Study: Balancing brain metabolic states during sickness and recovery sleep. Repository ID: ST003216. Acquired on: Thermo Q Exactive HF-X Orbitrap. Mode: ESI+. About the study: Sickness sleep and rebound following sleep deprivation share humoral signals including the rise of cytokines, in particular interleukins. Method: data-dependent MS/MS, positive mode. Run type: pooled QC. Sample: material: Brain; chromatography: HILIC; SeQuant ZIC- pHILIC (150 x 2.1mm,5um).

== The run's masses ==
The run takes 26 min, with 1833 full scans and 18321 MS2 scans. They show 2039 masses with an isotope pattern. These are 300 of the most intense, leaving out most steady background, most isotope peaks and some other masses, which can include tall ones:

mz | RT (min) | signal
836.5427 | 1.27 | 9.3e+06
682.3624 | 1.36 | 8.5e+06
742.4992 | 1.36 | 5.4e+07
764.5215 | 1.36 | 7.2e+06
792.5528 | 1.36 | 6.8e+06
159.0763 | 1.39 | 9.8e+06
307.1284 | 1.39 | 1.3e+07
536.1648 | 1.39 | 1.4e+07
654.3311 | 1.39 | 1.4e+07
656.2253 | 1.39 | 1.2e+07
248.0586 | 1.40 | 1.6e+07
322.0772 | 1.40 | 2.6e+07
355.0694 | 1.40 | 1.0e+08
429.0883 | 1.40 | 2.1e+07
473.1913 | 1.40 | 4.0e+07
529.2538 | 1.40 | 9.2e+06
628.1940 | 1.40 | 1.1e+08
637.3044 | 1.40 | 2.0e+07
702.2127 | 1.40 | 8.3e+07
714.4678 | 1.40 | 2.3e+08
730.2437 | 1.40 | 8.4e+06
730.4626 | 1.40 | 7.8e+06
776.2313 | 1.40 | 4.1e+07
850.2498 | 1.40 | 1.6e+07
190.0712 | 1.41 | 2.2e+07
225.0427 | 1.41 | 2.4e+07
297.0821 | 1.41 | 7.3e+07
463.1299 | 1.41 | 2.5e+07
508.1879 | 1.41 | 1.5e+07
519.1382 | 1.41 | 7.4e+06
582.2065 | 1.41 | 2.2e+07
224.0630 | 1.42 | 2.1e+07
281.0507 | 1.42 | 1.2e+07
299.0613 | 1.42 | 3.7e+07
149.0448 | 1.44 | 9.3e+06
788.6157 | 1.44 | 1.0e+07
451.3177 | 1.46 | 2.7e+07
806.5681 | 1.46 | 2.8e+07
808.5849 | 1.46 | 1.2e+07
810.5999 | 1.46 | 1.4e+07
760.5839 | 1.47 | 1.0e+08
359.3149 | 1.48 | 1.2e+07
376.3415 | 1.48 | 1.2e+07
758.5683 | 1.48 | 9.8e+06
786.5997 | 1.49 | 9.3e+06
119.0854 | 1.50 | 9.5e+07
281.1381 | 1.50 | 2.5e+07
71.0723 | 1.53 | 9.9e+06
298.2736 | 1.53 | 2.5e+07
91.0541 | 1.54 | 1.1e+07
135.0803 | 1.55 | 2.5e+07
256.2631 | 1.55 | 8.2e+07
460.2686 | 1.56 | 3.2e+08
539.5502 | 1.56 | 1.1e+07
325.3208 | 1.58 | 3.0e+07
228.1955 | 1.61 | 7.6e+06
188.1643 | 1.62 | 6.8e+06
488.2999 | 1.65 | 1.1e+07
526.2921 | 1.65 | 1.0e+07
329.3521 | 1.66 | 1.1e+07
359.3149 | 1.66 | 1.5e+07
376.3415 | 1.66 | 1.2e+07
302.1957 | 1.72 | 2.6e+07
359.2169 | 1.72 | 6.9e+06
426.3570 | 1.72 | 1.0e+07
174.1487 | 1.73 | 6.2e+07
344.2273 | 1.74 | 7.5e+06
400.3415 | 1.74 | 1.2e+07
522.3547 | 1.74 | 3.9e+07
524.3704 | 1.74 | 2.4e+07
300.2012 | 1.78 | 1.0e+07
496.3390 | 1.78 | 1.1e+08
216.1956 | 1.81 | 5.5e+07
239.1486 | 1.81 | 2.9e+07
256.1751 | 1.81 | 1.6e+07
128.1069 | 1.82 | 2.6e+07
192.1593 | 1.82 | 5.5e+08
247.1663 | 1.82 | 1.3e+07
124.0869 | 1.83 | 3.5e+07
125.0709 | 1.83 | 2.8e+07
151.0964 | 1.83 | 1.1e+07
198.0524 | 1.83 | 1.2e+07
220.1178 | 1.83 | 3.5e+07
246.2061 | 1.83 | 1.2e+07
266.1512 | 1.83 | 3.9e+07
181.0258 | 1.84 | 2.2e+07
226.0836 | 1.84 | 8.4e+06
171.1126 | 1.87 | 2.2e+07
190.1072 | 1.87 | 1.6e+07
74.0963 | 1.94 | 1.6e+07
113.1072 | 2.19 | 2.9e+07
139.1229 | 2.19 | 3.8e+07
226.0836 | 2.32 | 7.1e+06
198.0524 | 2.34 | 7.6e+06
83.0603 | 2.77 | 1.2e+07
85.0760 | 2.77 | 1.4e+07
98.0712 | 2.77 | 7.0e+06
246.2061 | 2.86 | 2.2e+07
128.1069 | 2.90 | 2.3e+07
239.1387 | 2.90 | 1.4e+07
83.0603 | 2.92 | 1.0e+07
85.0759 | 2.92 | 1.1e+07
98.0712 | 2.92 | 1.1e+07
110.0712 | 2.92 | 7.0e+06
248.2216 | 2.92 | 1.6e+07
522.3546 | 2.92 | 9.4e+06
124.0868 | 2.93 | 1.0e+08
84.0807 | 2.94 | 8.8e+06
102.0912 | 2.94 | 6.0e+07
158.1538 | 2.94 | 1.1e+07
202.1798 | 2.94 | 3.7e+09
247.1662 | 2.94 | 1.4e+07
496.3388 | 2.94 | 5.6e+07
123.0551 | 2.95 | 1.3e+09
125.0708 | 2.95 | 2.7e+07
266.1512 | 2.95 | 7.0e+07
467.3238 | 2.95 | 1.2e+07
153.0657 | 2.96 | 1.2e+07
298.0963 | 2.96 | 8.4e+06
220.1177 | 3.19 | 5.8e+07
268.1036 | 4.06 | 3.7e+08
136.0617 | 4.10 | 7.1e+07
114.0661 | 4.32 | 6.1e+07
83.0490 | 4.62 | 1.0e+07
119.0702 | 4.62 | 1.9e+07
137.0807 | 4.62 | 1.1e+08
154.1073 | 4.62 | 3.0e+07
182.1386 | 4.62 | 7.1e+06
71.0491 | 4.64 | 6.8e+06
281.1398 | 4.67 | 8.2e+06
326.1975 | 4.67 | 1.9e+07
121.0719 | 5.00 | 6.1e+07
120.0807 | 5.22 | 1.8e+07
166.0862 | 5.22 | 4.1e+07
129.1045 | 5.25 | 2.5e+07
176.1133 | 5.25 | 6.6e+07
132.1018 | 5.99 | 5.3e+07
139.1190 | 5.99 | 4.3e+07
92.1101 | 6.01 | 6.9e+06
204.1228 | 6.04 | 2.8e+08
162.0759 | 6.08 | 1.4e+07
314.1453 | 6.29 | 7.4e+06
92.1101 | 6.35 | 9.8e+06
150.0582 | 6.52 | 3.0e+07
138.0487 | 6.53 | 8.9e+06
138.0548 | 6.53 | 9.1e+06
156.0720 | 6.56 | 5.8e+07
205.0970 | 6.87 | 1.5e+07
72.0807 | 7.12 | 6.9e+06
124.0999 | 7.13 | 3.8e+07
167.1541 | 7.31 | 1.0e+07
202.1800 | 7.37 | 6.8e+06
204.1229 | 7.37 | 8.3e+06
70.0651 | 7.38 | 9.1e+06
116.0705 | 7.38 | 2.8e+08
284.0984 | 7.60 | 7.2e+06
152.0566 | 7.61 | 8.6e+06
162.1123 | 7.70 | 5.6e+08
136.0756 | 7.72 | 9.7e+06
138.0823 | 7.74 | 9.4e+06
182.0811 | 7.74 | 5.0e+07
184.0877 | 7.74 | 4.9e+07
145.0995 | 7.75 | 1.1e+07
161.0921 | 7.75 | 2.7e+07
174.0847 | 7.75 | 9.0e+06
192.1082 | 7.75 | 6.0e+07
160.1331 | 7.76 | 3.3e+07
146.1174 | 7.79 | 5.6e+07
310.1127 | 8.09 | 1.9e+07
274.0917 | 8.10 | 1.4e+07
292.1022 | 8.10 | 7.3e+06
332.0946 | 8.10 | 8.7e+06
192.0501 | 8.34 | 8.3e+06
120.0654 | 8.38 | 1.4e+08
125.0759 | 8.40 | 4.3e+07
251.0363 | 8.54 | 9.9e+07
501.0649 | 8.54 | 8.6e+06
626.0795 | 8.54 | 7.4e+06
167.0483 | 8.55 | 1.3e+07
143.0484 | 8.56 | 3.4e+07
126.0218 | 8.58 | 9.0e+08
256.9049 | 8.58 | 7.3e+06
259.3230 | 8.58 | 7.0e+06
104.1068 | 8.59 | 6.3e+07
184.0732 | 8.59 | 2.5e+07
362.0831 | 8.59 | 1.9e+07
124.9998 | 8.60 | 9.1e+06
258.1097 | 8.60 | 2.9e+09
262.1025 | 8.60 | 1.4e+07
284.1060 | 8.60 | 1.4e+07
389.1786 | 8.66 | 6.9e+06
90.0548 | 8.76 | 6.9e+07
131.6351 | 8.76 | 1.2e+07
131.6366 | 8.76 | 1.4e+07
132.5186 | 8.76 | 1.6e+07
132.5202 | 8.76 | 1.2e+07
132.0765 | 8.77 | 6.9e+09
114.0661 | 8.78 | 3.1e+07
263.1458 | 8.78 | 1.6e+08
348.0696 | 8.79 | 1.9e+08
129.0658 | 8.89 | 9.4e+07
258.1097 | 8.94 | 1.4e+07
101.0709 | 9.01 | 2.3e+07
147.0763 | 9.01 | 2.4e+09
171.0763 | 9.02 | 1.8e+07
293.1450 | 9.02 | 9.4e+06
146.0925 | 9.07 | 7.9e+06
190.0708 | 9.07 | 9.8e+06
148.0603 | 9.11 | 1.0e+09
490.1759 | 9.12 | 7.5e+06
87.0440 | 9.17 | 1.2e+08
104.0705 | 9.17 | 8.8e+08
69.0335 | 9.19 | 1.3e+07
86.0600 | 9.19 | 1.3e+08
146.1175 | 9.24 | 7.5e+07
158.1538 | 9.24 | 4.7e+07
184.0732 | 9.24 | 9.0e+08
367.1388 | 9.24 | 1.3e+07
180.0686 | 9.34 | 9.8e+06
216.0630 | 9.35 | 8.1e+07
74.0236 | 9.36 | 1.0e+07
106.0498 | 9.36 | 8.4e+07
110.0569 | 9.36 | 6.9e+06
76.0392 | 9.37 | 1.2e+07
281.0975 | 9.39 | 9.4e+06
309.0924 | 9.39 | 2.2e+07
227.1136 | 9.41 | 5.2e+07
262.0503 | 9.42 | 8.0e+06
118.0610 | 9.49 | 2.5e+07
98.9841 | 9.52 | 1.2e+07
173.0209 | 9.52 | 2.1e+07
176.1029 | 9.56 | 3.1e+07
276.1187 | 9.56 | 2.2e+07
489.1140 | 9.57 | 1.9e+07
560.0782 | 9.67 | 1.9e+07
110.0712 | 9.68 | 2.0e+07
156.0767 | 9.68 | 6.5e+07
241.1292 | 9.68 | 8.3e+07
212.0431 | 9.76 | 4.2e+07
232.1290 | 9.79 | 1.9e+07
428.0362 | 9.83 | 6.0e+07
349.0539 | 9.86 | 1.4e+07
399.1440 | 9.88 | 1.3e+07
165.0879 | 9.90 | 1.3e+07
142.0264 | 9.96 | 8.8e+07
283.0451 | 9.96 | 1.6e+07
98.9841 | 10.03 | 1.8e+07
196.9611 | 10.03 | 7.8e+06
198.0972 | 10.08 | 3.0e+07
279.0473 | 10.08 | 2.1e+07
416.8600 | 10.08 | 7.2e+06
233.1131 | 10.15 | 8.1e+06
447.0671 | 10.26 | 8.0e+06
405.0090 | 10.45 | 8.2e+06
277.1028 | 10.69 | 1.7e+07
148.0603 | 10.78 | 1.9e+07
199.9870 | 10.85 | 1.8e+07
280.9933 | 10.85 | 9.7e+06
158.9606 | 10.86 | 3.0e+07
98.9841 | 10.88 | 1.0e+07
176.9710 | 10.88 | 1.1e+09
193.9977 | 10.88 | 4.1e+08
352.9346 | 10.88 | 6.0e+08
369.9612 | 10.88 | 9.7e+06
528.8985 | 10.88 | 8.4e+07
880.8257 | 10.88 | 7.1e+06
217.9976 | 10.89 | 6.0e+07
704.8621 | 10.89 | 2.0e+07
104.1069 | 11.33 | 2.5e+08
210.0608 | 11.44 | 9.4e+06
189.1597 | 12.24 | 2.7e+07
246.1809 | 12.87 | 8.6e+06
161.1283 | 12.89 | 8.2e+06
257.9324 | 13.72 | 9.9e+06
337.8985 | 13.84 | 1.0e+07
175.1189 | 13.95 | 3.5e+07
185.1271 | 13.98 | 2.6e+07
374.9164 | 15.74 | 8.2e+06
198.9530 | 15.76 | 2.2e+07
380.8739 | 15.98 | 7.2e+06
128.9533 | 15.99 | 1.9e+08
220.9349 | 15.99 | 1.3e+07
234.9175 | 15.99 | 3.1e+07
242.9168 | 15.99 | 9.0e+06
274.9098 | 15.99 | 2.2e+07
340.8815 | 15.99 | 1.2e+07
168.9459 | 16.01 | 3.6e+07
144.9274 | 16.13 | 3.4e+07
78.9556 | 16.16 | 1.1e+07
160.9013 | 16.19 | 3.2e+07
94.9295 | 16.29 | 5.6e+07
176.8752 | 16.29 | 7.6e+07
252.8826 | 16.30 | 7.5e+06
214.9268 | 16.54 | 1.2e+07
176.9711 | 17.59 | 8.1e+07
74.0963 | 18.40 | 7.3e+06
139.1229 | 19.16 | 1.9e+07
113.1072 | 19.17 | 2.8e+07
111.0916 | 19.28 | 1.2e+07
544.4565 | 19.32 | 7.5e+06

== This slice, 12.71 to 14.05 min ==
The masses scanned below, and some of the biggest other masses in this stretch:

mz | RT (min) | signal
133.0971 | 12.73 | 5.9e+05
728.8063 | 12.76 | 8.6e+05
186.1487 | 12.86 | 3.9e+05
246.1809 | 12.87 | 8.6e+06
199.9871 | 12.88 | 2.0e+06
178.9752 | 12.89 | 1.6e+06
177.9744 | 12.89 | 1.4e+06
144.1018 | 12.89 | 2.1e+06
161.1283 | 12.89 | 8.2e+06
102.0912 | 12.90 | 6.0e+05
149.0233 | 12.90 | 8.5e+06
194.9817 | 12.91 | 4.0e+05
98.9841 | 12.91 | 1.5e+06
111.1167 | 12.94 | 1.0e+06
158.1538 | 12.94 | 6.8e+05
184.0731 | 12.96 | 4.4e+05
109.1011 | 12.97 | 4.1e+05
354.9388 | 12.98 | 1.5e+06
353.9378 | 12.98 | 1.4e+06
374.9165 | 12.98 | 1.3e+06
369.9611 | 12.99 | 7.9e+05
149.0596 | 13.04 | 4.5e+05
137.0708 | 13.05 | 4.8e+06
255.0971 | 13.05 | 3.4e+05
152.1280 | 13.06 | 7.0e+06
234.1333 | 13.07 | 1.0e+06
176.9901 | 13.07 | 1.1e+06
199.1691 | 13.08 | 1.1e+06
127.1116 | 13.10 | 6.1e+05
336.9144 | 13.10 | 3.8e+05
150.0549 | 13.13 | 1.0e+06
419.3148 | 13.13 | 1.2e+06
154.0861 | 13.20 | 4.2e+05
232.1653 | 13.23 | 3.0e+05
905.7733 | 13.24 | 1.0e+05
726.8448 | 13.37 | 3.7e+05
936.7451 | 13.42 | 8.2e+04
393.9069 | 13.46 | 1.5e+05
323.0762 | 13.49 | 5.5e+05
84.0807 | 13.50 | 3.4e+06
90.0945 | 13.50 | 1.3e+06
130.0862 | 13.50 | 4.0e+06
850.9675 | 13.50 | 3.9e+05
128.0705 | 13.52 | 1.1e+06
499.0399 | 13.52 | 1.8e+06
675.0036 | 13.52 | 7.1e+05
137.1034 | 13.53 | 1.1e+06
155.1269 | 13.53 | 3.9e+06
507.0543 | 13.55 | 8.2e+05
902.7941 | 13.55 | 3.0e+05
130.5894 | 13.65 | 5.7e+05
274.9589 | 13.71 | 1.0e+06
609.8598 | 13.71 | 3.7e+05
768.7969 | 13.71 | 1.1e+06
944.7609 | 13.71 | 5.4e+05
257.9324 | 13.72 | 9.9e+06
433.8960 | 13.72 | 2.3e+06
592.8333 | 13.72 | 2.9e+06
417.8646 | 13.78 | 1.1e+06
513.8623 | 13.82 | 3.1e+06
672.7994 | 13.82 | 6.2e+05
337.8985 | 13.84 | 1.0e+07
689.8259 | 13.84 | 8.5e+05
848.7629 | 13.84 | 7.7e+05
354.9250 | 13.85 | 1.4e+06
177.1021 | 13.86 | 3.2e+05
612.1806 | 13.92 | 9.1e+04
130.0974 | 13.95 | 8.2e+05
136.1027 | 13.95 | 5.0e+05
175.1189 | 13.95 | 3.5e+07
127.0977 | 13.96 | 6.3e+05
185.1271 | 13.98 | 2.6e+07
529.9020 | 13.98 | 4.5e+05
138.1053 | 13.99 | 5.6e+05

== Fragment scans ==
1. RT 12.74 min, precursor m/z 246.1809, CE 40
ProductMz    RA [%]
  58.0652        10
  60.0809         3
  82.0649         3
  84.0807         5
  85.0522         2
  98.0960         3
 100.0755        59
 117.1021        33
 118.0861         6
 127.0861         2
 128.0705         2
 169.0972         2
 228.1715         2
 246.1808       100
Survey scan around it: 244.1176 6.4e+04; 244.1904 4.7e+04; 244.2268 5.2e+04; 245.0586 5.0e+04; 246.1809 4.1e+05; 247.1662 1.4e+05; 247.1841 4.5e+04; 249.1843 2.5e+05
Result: Likely formula C11H24N3O3 ([M]+, ion C11H24N3O3+). Estimated probability 0.70. Class: Carboxylic acids and derivatives.
Peak assignments:
58.0652 C3H8N+ (C8H16N2O3 lost)
60.0809 C3H10N+ (C8H14N2O3 lost)
82.0649 C5H8N+ (C6H16N2O3 lost)
84.0807 C5H10N+ (C6H14N2O3 lost)
98.0960 C6H12N+ (C5H12N2O3 lost)
100.0755 C5H10NO+ (C6H14N2O2 lost)
117.1021 C5H13N2O+ (C6H11NO2 lost)
118.0861 C5H12NO2+ (C6H12N2O lost)
246.1808 C11H24N3O3+ (precursor)
Structure candidates for C11H24N3O3 [M]+, most likely first:
C[N+](C)(C)CC(=O)NCCCCC(N)C(=O)O, p=0.22
C[N+](C)(C)CC(=O)NC(CCCCN)C(=O)O (in silico), p=0.12
something else, p=0.66

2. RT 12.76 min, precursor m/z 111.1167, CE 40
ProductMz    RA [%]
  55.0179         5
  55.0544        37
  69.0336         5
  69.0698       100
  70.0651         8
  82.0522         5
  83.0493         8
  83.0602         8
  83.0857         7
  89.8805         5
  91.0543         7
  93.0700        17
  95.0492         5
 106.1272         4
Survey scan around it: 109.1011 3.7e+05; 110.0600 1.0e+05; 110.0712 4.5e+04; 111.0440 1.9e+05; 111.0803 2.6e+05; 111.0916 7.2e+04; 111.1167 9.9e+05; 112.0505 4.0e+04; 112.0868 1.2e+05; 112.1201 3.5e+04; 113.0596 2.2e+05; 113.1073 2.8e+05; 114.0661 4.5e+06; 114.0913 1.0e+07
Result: The ion is C8H15+. Estimated probability 1.00.
Peak assignments:
55.0544 C4H7+ (C4H8 lost)
69.0698 C5H9+ (C3H6 lost)
83.0857 C6H11+ (C2H4 lost)

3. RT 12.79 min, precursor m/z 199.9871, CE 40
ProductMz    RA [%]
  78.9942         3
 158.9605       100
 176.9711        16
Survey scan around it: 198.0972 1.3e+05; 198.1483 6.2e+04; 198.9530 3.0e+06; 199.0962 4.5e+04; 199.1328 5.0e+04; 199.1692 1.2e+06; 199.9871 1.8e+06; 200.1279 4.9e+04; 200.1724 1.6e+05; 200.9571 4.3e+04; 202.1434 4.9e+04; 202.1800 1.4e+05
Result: Best ion formula, uncertain: C3H8NO5P2+. A better scan would help confirm this. Estimated probability 0.87.
Peak assignments:
158.9605 CH5O5P2+ (C2H3N lost)

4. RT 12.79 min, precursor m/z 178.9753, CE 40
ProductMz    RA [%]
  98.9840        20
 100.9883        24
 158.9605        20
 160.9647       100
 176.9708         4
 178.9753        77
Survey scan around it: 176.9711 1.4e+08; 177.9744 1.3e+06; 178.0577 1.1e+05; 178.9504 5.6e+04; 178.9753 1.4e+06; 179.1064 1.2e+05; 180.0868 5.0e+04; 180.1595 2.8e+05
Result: Likely inorganic or metal-containing ion. Estimated probability 0.80.

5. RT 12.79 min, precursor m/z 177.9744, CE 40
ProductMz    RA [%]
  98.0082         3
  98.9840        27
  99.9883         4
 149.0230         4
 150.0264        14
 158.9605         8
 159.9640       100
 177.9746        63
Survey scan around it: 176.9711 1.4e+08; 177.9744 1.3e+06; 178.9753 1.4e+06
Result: The ion is CH7O6P2+. The selected precursor is its M+1 isotope peak.

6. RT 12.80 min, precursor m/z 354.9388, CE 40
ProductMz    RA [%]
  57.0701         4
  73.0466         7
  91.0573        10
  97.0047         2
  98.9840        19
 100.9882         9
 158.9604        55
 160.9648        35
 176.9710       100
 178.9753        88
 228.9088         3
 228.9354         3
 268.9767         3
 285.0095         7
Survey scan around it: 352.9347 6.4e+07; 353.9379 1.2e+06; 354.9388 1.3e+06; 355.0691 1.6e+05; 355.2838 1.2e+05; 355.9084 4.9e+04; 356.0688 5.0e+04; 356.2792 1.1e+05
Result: Likely inorganic or metal-containing ion. Estimated probability 0.80.

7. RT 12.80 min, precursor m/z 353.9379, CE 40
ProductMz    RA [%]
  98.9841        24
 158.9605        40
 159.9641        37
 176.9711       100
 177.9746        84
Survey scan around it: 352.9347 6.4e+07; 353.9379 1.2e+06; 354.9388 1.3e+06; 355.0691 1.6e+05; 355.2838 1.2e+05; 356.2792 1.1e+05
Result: Likely inorganic or metal-containing ion. Estimated probability 0.80.

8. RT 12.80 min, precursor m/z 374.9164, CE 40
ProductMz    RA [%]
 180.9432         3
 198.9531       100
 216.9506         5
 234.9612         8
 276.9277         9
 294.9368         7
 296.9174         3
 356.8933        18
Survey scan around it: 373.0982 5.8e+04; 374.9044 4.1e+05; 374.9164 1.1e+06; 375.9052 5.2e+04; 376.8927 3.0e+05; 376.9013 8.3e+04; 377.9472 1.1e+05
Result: Likely inorganic or metal-containing ion. Estimated probability 0.80.

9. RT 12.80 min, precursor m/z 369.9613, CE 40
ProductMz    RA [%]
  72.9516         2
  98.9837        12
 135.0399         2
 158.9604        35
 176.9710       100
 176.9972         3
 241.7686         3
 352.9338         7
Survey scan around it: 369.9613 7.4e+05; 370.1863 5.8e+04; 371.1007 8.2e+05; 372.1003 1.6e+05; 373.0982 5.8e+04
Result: Likely inorganic or metal-containing ion. Estimated probability 0.80.

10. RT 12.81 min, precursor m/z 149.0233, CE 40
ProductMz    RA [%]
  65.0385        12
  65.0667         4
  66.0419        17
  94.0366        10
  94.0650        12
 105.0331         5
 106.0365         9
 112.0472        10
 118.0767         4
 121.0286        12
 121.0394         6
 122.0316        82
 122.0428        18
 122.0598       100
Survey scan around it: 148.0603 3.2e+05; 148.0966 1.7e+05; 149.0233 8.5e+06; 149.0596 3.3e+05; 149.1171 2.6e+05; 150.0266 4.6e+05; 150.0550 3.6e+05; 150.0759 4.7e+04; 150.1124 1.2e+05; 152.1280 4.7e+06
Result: Best ion formula, uncertain: C8H5O3+. Much of the strong signal is not assigned to this ion.

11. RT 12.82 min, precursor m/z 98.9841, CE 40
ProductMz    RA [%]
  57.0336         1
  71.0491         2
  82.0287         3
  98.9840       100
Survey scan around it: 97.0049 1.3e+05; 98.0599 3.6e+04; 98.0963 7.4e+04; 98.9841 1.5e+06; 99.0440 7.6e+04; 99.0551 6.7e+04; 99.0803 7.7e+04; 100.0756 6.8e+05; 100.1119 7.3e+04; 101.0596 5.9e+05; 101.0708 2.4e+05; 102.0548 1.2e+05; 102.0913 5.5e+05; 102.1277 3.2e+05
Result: Best ion formula, uncertain: H4O4P+. May be an in-source fragment.

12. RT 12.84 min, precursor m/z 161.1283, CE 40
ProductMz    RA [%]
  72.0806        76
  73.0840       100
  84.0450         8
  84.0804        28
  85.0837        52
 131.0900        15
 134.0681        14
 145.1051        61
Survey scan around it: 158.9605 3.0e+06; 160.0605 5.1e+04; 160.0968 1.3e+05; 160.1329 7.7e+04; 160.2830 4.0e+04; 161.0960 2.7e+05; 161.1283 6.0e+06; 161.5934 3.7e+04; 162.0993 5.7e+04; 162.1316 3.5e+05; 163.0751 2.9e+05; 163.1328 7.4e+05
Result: Best ion formula, uncertain: C7H17N2O2+. Much of the strong signal is not assigned to this ion.

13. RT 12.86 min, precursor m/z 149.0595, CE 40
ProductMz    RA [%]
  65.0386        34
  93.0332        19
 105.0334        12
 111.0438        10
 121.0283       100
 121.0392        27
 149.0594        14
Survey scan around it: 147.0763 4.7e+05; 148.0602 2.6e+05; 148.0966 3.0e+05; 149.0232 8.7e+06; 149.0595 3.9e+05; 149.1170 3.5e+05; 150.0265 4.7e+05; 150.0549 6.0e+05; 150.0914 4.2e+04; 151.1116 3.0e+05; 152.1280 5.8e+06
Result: The ion is C9H9O2+. Estimated probability 1.00.
Peak assignments:
65.0386 C5H5+ (C4H4O2 lost)
93.0332 C6H5O+ (C3H4O lost)
105.0334 C7H5O+ (C2H4O lost)
111.0438 C6H7O2+ (C3H2 lost)
121.0283 C7H5O2+ (C2H4 lost)
149.0594 C9H9O2+ (precursor)
Structure candidates for C9H10O3 [M+H-H2O]+, most likely first:
Ethyl salicylate, CCOC(=O)c1ccccc1O, p=0.20
2-Ethoxybenzoic acid, CCOc1ccccc1C(=O)O, p=0.03
something else, p=0.77

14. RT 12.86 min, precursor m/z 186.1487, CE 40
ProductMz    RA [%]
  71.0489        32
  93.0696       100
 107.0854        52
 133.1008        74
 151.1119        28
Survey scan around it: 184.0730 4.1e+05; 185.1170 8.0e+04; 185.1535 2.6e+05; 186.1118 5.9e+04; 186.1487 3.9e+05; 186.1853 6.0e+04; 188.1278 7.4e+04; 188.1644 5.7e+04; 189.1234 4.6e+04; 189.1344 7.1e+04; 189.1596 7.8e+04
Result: The ion is C10H20NO2+. Estimated probability 1.00.
Peak assignments:
71.0489 C4H7O+ (C6H13NO lost)
93.0696 C7H9+
107.0854 C8H11+
133.1008 C10H13+ (2 H2O + NH3 lost)
151.1119 C10H15O+ (H2O + NH3 lost)

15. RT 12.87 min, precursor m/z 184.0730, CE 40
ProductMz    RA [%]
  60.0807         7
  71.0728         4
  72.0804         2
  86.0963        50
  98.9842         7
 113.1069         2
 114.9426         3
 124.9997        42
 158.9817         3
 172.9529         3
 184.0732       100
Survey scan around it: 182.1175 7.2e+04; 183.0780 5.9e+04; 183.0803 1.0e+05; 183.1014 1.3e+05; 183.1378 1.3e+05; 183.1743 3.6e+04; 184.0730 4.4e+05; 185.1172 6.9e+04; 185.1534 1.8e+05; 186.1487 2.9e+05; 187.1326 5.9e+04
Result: The ion is C5H15NO4P+. Estimated probability 1.00.
Peak assignments:
60.0807 C3H10N+ (C2H5O4P lost)
72.0804 C4H10N+ (CH5O4P lost)
86.0963 C5H12N+ (H3PO4 lost)
98.9842 H4O4P+ (C5H11N lost)
124.9997 C2H6O4P+ (C3H9N lost)
184.0732 C5H15NO4P+ (precursor)

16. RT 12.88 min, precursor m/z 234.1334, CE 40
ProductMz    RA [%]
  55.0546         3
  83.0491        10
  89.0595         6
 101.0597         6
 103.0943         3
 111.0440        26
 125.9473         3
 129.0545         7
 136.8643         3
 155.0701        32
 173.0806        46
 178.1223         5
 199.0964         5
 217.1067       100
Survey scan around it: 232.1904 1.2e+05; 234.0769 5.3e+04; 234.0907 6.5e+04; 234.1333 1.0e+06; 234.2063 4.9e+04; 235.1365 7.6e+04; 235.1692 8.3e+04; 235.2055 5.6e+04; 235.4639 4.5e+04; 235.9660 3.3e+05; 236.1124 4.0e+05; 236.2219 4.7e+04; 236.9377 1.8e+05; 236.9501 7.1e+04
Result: The ion is C10H20NO5+. Estimated probability 1.00.
Peak assignments:
83.0491 C5H7O+ (C5H13NO4 lost)
89.0595 C4H9O2+ (C6H11NO3 lost)
101.0597 C5H9O2+ (C5H11NO3 lost)
111.0440 C6H7O2+
129.0545 C6H9O3+ (C4H11NO2 lost)
155.0701 C8H11O3+
173.0806 C8H13O4+ (C2H7NO lost)
199.0964 C10H15O4+ (H2O + NH3 lost)
217.1067 C10H17O5+ (NH3 lost)

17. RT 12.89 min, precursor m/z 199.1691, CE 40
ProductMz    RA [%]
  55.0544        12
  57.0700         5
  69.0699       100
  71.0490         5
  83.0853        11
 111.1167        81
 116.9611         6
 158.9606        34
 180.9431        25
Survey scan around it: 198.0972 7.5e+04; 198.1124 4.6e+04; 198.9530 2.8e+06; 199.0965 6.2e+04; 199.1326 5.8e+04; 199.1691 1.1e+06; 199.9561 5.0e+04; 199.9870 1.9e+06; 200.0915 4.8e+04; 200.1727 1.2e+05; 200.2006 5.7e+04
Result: The ion is C12H23O2+. Estimated probability 0.97.
Peak assignments:
55.0544 C4H7+ (C8H16O2 lost)
57.0700 C4H9+ (C8H14O2 lost)
69.0699 C5H9+ (C7H14O2 lost)
71.0490 C4H7O+ (C8H16O lost)
83.0853 C6H11+ (C6H12O2 lost)
111.1167 C8H15+ (C4H8O2 lost)

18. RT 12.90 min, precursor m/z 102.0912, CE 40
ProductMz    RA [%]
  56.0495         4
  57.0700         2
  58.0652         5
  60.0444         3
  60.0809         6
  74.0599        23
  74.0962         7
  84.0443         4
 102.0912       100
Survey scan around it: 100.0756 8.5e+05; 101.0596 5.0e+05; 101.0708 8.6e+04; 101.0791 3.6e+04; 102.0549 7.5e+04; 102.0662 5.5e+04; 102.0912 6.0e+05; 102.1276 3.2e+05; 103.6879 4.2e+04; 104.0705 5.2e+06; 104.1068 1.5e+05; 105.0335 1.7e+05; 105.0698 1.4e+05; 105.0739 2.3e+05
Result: The ion is C5H12NO+. Estimated probability 1.00. Class: Carboxylic acids and derivatives.
Peak assignments:
56.0495 C3H6N+ (C2H6O lost)
57.0700 C4H9+ (CH3NO lost)
58.0652 C3H8N+ (C2H4O lost)
60.0444 C2H6NO+ (C3H6 lost)
60.0809 C3H10N+ (C2H2O lost)
74.0599 C3H8NO+ (C2H4 lost)
74.0962 C4H12N+ (CO lost)
102.0912 C5H12NO+ (precursor)

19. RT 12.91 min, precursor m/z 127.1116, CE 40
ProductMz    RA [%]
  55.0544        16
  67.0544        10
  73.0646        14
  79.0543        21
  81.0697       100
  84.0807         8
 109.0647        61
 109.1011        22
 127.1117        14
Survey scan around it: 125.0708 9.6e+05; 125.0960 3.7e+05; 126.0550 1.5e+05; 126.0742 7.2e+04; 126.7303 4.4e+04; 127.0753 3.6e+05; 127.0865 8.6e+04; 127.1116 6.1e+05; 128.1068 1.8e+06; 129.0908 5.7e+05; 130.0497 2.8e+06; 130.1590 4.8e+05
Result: Likely formula C8H14O ([M+H]+, ion C8H15O+). Estimated probability 0.91.
Peak assignments:
55.0544 C4H7+ (C4H8O lost)
67.0544 C5H7+ (C3H8O lost)
73.0646 C4H9O+ (C4H6 lost)
79.0543 C6H7+
81.0697 C6H9+ (C2H6O lost)
109.1011 C8H13+ (H2O lost)
127.1117 C8H15O+ (precursor)

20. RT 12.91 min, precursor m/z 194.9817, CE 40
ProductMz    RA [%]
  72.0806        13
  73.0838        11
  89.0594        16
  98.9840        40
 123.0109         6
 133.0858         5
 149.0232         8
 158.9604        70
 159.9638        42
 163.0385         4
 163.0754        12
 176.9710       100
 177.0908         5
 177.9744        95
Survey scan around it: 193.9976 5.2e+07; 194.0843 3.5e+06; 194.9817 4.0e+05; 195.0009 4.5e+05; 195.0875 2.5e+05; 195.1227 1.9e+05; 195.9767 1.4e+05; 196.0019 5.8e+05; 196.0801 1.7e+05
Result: The ion is CH9O7P2+. Another ion of the same compound would help confirm this. Estimated probability 0.96.
Peak assignments:
98.9840 H4O4P+ (CH5O3P lost)
158.9604 CH5O5P2+ (2 H2O lost)
176.9710 CH7O6P2+ (H2O lost)

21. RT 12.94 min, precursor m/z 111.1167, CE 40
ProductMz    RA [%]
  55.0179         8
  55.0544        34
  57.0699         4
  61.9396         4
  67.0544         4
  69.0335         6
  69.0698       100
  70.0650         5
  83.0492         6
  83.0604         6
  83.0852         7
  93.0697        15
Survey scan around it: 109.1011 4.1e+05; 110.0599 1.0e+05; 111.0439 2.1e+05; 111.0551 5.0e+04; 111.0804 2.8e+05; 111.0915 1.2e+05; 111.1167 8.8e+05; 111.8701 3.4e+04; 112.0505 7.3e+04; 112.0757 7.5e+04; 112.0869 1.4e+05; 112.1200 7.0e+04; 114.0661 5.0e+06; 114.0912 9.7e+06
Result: The ion is C8H15+. Estimated probability 1.00.
Peak assignments:
55.0544 C4H7+ (C4H8 lost)
57.0699 C4H9+ (C4H6 lost)
67.0544 C5H7+ (C3H8 lost)
69.0698 C5H9+ (C3H6 lost)
83.0852 C6H11+ (C2H4 lost)

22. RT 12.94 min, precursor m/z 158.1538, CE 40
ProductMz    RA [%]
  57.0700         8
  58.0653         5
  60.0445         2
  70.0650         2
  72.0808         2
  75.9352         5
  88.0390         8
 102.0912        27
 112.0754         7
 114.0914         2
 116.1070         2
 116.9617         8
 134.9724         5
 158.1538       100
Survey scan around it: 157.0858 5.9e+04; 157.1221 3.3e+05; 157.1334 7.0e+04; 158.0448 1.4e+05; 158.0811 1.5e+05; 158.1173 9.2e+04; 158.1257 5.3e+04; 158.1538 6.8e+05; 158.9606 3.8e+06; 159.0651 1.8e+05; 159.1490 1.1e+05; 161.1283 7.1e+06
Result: The ion is C9H20NO+. Estimated probability 0.95.
Peak assignments:
57.0700 C4H9+ (C5H11NO lost)
58.0653 C3H8N+ (C6H12O lost)
60.0445 C2H6NO+ (C7H14 lost)
70.0650 C4H8N+ (C5H12O lost)
72.0808 C4H10N+ (C5H10O lost)
102.0912 C5H12NO+ (C4H8 lost)
114.0914 C6H12NO+ (C3H8 lost)
116.1070 C6H14NO+ (C3H6 lost)
158.1538 C9H20NO+ (precursor)

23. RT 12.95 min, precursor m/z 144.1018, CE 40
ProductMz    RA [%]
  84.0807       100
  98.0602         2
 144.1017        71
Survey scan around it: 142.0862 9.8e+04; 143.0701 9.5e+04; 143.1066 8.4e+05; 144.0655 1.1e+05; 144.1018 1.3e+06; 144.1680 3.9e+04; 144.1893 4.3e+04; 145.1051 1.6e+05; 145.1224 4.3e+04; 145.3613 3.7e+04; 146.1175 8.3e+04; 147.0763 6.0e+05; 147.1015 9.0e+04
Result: The ion is C7H14NO2+. Estimated probability 1.00.
Peak assignments:
84.0807 C5H10N+ (C2H4O2 lost)
144.1017 C7H14NO2+ (precursor)

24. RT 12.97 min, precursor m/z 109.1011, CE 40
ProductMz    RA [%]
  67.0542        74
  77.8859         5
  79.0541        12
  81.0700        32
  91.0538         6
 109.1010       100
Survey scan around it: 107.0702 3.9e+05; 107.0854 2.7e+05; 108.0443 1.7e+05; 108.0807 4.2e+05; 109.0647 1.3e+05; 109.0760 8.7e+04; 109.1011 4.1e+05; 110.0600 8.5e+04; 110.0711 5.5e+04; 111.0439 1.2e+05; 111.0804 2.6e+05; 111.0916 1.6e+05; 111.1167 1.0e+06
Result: The ion is C8H13+. Estimated probability 1.00.
Peak assignments:
67.0542 C5H7+ (C3H6 lost)
79.0541 C6H7+ (C2H6 lost)
81.0700 C6H9+ (C2H4 lost)
109.1010 C8H13+ (precursor)

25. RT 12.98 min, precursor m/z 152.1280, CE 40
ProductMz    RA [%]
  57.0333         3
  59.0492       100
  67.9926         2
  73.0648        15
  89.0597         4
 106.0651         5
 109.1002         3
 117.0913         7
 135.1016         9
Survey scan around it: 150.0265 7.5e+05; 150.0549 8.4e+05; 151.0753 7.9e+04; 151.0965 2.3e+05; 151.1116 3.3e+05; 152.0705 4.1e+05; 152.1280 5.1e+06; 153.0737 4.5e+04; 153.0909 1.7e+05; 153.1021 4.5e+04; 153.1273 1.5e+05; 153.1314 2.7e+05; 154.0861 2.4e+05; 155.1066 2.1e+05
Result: Likely formula C6H14O3 ([M+NH4]+, ion C6H18NO3+). Estimated probability 0.98. Class: Organooxygen compounds.
Peak assignments:
59.0492 C3H7O+
73.0648 C4H9O+
117.0913 C6H13O2+ (H2O + NH3 lost)
135.1016 C6H15O3+ (NH3 lost)

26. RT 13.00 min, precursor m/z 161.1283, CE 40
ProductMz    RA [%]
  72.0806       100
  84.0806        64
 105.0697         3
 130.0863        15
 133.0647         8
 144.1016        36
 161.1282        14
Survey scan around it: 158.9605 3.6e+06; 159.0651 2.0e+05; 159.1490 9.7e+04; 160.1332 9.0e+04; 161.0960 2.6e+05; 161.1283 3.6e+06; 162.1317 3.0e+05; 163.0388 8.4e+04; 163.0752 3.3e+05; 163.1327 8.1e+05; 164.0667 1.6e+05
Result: The ion is C7H17N2O2+. Estimated probability 1.00. Class: Carboxylic acids and derivatives.
Peak assignments:
72.0806 C4H10N+ (C3H7NO2 lost)
84.0806 C5H10N+ (C2H7NO2 lost)
130.0863 C6H12NO2+ (CH5N lost)
144.1016 C7H14NO2+ (NH3 lost)
161.1282 C7H17N2O2+ (precursor)

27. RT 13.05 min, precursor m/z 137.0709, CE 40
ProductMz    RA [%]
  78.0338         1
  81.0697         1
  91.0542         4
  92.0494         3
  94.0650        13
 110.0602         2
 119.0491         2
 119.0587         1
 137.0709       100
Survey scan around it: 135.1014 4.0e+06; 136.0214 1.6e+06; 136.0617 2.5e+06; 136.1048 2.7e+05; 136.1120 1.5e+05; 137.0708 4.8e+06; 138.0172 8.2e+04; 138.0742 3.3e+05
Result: The ion is C7H9N2O+. Estimated probability 1.00. Class: Pyridines and derivatives.
Peak assignments:
78.0338 C5H4N+ (C2H5NO lost)
81.0697 C6H9+ (CN2O lost)
92.0494 C6H6N+ (CH3NO lost)
94.0650 C6H8N+ (HNCO lost)
110.0602 C6H8NO+ (HCN lost)
137.0709 C7H9N2O+ (precursor)

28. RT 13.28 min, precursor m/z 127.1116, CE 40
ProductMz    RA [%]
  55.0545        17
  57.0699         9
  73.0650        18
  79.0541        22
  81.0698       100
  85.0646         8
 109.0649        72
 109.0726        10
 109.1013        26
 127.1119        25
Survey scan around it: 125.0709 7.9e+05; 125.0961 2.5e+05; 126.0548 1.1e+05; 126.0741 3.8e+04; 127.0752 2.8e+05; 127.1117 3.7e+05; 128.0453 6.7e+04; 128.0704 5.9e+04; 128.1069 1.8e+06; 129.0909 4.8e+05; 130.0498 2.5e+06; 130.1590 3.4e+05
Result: The ion is C8H15O+. Estimated probability 1.00.
Peak assignments:
55.0545 C4H7+ (C4H8O lost)
57.0699 C4H9+ (C4H6O lost)
73.0650 C4H9O+ (C4H6 lost)
79.0541 C6H7+
81.0698 C6H9+ (C2H6O lost)
85.0646 C5H9O+ (C3H6 lost)
109.1013 C8H13+ (H2O lost)
127.1119 C8H15O+ (precursor)

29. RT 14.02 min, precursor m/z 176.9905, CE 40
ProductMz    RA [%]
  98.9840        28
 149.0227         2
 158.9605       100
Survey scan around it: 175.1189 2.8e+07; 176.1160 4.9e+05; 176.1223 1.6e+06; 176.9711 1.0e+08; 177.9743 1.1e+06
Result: Likely inorganic or metal-containing ion. Estimated probability 0.80. The spectrum may be mixed.

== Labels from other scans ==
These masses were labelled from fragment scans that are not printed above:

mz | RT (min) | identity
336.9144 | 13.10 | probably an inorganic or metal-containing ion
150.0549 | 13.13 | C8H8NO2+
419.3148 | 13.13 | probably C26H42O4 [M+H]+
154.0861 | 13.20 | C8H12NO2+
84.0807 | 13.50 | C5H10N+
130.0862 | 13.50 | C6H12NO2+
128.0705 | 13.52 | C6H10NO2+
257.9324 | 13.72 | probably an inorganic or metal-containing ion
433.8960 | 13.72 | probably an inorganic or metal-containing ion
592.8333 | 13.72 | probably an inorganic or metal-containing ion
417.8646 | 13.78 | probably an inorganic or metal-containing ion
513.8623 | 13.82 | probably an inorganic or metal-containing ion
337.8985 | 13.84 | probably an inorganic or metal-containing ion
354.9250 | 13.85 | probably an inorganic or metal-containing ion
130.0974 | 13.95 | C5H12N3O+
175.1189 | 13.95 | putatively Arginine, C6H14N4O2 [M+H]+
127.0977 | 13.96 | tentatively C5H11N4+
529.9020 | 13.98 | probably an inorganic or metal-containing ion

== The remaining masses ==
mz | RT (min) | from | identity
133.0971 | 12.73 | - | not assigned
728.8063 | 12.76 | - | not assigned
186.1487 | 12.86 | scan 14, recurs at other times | C10H20NO2+ (perhaps background, or a peak's tail)
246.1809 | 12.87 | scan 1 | probably C11H24N3O3 [M]+
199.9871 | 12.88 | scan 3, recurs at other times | tentatively C3H8NO5P2+ (perhaps background, or a peak's tail)
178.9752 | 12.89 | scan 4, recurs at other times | probably an inorganic or metal-containing ion (perhaps background, or a peak's tail)
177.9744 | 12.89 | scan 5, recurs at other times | perhaps an isotope peak of CH7O6P2+ (perhaps background, or a peak's tail)
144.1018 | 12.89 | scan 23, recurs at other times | C7H14NO2+ (perhaps background, or a peak's tail)
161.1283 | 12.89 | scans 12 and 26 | tentatively C7H17N2O2+ (the spectrum may be mixed)
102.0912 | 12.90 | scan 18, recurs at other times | C5H12NO+ (perhaps background, or a peak's tail)
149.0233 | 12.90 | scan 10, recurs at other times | tentatively C8H5O3+ (the spectrum may be mixed) (perhaps background, or a peak's tail)
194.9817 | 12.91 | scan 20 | probably CH9O7P2+
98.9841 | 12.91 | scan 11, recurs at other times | tentatively H4O4P+ (perhaps background, or a peak's tail)
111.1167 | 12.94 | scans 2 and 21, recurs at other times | C8H15+ (perhaps background, or a peak's tail)
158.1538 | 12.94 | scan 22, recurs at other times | C9H20NO+ (perhaps background, or a peak's tail)
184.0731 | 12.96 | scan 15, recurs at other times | C5H15NO4P+ (perhaps background, or a peak's tail)
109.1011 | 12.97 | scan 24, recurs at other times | C8H13+ (perhaps background, or a peak's tail)
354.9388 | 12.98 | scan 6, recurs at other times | probably an inorganic or metal-containing ion (perhaps background, or a peak's tail)
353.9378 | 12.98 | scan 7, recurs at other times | probably an inorganic or metal-containing ion (perhaps background, or a peak's tail)
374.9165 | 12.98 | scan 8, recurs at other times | probably an inorganic or metal-containing ion (perhaps background, or a peak's tail)
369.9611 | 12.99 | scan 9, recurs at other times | probably an inorganic or metal-containing ion (perhaps background, or a peak's tail)
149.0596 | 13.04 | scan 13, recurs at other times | C9H9O2+ (perhaps background, or a peak's tail)
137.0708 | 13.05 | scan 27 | C7H9N2O+
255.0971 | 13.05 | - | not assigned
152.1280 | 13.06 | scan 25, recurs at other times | probably C6H14O3 [M+NH4]+ (perhaps background, or a peak's tail)
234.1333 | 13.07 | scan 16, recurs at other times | C10H20NO5+ (perhaps background, or a peak's tail)
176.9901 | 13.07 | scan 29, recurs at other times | probably an inorganic or metal-containing ion (perhaps background, or a peak's tail)
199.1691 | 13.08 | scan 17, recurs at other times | C12H23O2+ (perhaps background, or a peak's tail)
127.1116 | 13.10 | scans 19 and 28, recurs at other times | probably C8H14O [M+H]+ (perhaps background, or a peak's tail)
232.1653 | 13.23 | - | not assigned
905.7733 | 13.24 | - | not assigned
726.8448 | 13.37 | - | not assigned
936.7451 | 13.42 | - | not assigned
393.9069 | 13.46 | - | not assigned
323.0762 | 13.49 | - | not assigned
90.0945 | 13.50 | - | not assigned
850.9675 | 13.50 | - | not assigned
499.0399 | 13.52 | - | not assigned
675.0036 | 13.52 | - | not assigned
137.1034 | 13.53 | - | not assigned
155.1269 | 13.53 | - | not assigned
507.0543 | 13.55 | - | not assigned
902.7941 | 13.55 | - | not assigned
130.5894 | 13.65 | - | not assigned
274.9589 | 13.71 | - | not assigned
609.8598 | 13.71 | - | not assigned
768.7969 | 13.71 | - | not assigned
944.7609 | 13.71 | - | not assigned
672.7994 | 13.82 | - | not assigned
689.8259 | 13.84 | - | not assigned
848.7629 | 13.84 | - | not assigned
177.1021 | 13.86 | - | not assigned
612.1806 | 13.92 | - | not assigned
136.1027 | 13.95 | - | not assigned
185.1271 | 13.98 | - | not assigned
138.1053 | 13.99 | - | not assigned